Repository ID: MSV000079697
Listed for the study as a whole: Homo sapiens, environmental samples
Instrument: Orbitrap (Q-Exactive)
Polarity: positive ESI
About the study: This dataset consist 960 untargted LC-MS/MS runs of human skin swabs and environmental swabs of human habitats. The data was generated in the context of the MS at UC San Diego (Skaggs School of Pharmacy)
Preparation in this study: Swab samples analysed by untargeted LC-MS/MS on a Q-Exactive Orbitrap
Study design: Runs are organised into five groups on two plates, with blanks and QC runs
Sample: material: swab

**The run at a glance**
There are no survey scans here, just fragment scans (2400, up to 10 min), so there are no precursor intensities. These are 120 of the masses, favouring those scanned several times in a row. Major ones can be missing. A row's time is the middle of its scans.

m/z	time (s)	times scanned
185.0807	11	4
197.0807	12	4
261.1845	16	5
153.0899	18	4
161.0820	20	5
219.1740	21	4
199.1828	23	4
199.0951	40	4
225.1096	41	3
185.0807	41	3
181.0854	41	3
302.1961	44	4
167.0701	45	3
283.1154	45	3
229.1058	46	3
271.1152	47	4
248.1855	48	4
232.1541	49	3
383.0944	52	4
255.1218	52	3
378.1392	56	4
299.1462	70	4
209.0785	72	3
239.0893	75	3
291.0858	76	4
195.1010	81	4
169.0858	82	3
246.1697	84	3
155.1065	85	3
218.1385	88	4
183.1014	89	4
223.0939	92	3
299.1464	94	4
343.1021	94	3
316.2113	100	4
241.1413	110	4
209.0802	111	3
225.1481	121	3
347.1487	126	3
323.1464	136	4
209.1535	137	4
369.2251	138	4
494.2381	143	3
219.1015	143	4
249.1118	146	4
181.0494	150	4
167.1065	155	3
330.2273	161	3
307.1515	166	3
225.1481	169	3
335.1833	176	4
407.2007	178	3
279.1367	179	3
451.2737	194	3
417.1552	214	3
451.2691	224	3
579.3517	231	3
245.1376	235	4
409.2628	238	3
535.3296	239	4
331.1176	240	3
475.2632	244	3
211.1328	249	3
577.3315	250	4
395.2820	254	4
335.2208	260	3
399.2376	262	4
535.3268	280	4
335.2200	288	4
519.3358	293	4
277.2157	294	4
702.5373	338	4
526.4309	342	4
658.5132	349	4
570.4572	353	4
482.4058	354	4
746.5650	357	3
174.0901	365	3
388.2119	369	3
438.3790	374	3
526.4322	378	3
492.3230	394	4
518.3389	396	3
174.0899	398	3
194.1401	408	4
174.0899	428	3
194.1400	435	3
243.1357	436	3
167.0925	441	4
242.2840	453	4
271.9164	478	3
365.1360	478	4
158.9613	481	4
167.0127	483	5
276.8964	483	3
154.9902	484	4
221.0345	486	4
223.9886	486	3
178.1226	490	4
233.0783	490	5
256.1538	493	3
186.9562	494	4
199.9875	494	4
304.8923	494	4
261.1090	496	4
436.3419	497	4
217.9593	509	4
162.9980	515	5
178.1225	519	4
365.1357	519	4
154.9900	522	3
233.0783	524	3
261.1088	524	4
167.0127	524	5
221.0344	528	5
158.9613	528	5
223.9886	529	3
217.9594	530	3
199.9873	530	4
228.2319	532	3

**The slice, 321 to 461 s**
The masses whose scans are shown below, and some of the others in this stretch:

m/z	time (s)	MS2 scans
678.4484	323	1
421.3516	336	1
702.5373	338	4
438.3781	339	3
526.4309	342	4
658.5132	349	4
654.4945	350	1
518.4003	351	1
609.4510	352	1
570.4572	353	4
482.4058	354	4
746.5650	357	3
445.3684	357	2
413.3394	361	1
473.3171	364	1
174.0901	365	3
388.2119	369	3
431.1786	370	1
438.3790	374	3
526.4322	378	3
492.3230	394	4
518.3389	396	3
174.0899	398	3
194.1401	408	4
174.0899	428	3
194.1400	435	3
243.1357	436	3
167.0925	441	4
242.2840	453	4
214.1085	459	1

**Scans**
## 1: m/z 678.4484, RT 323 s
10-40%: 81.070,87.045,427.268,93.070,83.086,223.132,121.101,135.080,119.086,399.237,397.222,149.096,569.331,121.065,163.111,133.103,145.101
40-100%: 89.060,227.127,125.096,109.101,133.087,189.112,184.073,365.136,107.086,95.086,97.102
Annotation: Level 3: PC O-30:7 | C38H64NO7P | [M+H]+. Only the total of carbons and double bonds is known.
Peaks: 81.070: C6H9+; 83.086: C6H11+; 87.045: C4H7O2+; 93.070: C7H9+; 95.086: C7H11+; 97.102: C7H13+; 107.086: C8H11+; 109.101: C8H13+; 119.086: C9H11+; 121.065: C8H9O+; 145.101: C11H13+; 163.111: C11H15O+; 184.073: C5H15NO4P+; 189.112: C9H17O4+; 223.132: C13H19O3+; 227.127: C12H19O4+

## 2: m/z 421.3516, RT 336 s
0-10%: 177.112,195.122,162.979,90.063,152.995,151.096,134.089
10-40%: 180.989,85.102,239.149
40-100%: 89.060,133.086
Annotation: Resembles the [M+H]+ spectrum of Laureth-5 (CCCCCCCCCCCCOCCOCCOCCOCCOCCO, m/z 407.3367); the precursor differs by +CH2. 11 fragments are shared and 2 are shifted. Likely C23H48O6, observed as [M+H]+. The formula is firmer than the structure.
Peaks: 85.102: C6H13+; 151.096: C6H15O4+; 195.122: C8H19O5+; 239.149: C10H23O6+

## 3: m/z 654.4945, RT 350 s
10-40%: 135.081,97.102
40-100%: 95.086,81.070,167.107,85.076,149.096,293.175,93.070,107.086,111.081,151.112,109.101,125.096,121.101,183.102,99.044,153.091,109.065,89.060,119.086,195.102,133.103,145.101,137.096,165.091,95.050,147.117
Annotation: Tentative formulas, best first: C37H68NO8+ 0.69. Assuming C37H68NO8+: fragment formulas: 293.175 C17H25O4+, 195.102 C11H15O3+, 183.102 C10H15O3+, 167.107 C10H15O2+, 165.091 C10H13O2+, 151.112 C10H15O+, 147.117 C11H15+, 145.101 C11H13+, 137.096 C9H13O+, 119.086 C9H11+, 111.081 C7H11O+, 109.101 C8H13+, 109.065 C7H9O+, 107.086 C8H11+, 99.044 C5H7O2+, 97.102 C7H13+, 95.086 C7H11+, 95.050 C6H7O+, 93.070 C7H9+, 81.070 C6H9+.

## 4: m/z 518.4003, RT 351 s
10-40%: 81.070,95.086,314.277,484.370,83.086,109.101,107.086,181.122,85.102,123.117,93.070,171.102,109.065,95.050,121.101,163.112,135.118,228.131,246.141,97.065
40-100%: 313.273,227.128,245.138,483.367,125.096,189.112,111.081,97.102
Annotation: Low-mass fragments fit 123.117 C9H15+, 111.081 C7H11O+, 109.101 C8H13+, 109.065 C7H9O+, 107.086 C8H11+, 97.102 C7H13+, 97.065 C6H9O+, 95.086 C7H11+, 95.050 C6H7O+, 93.070 C7H9+, 85.102 C6H13+, 83.086 C6H11+, 81.070 C6H9+.

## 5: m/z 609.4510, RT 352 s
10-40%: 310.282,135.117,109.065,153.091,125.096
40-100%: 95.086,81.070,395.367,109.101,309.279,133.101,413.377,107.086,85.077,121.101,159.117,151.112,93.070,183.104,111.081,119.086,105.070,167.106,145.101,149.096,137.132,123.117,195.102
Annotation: Ion formula probably C39H61O5+. Confidence 0.71.
Peaks: 81.070: C6H9+; 93.070: C7H9+; 95.086: C7H11+; 105.070: C8H9+; 107.086: C8H11+; 109.065: C7H9O+; 109.101: C8H13+; 111.081: C7H11O+; 119.086: C9H11+; 123.117: C9H15+; 135.117: C10H15+; 137.132: C10H17+; 145.101: C11H13+; 151.112: C10H15O+; 159.117: C12H15+; 167.106: C10H15O2+; 195.102: C11H15O3+; 309.279: C20H37O2+; 395.367: C29H47+; 413.377: C29H49O+

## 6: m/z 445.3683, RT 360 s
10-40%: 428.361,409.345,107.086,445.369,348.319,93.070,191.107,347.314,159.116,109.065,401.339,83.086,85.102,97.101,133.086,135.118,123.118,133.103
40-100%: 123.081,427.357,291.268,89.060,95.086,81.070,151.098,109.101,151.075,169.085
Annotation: Ion formula C29H49O3+; adduct and structure open. Confidence 0.94.
Peaks: 81.070: C6H9+; 83.086: C6H11+; 85.102: C6H13+; 93.070: C7H9+; 95.086: C7H11+; 97.101: C7H13+; 107.086: C8H11+; 109.065: C7H9O+; 109.101: C8H13+; 151.075: C9H11O2+; 159.116: C12H15+; 169.085: C9H13O3+; 191.107: C12H15O2+; 291.268: C20H35O+; 409.345: C29H45O+; 427.357: C29H47O2+; 445.369: C29H49O3+ (precursor)

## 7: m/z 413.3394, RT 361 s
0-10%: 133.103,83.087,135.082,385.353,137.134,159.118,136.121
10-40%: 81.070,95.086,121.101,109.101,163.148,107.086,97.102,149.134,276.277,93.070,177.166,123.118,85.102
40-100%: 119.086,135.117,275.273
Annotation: Ion formula C28H45O2+; adduct and structure open. Confidence 0.96.
Peaks: 81.070: C6H9+; 93.070: C7H9+; 95.086: C7H11+; 97.102: C7H13+; 107.086: C8H11+; 109.101: C8H13+; 119.086: C9H11+; 135.117: C10H15+; 163.148: C12H19+; 275.273: C20H35+

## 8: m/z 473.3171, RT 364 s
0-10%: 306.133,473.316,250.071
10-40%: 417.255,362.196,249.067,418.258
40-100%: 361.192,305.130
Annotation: Ion C29H46O3P+, likely [M+H]+ of C29H45O3P; structure open. Confidence 0.94. Class: Benzene and substituted derivatives.
Peaks: 249.067: C13H14O3P+; 305.130: C17H22O3P+; 361.192: C21H30O3P+; 417.255: C25H38O3P+; 473.316: C29H46O3P+ (precursor)
Ranked candidates for C29H45O3P [M+H]+: CC(C)(C)c1ccc(OP(C)(=O)Oc2ccc(C(C)(C)C)cc2C(C)(C)C)c(C(C)(C)C)c1 0.25; bis(2,4-ditert-butylphenyl) methyl phosphite, COP(Oc1ccc(C(C)(C)C)cc1C(C)(C)C)Oc1ccc(C(C)(C)C)cc1C(C)(C)C 0.14; Cc1cc(C(C)(C)C)c(OP(O)Oc2ccc(C(C)(C)C)cc2C(C)(C)C)c(C(C)(C)C)c1 0.11; not listed 0.50

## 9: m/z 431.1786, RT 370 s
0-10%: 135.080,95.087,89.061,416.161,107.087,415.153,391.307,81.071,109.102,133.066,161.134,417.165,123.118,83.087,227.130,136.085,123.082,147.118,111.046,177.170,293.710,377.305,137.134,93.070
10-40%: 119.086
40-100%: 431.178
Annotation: Low-mass fragments fit 123.118 C9H15+, 119.086 C9H11+, 109.102 C8H13+.

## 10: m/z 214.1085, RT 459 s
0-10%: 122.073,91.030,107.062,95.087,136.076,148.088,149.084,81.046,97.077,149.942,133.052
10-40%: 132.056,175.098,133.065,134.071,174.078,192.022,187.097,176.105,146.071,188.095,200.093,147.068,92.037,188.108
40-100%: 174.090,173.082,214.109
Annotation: Ion formula C11H12N5+; adduct and structure open. Confidence 0.96.
Peaks: 92.037: C5H4N2+•; 132.056: C7H6N3+; 134.071: C7H8N3+; 146.071: C8H8N3+; 173.082: C9H9N4+; 174.078: C8H8N5+; 174.090: C9H10N4+•; 175.098: C9H11N4+; 187.097: C10H11N4+; 200.093: C10H10N5+; 214.109: C11H12N5+ (precursor)

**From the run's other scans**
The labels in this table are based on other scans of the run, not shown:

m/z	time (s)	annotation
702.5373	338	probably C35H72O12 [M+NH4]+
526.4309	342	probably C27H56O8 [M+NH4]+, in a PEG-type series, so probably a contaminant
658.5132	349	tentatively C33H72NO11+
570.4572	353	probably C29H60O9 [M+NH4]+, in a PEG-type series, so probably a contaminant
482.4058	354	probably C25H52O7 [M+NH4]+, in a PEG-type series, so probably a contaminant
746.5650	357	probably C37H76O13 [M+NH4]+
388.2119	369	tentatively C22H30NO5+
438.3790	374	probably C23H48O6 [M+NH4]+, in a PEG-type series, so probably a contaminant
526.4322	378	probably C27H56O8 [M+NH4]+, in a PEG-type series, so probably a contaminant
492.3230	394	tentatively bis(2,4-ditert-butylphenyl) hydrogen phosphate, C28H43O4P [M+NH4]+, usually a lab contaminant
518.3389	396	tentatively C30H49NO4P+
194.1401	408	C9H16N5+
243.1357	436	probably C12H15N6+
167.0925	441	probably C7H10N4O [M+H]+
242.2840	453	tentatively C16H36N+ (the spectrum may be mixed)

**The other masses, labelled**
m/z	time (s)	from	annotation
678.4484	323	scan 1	PC O-30:7, C38H64NO7P [M+H]+
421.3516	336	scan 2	probably C23H48O6 [M+H]+, in a PEG-type series, so probably a contaminant
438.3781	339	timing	probably [M+NH4]+ of the molecule that gives 421.3516 (C23H48O6), in a PEG-type series, so probably a contaminant
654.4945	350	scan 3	not assigned
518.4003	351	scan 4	not assigned
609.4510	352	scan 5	tentatively C39H61O5+
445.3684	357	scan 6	C29H49O3+
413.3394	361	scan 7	C28H45O2+
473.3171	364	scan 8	probably C29H45O3P [M+H]+
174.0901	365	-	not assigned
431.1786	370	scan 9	not assigned
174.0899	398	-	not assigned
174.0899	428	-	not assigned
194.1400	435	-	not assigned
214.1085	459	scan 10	C11H12N5+

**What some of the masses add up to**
- At 336 s, 2 masses probably come from one molecule, C23H48O6, in a PEG-type series, so probably a contaminant: 421.3516 [M+H]+ and 438.3781 [M+NH4]+.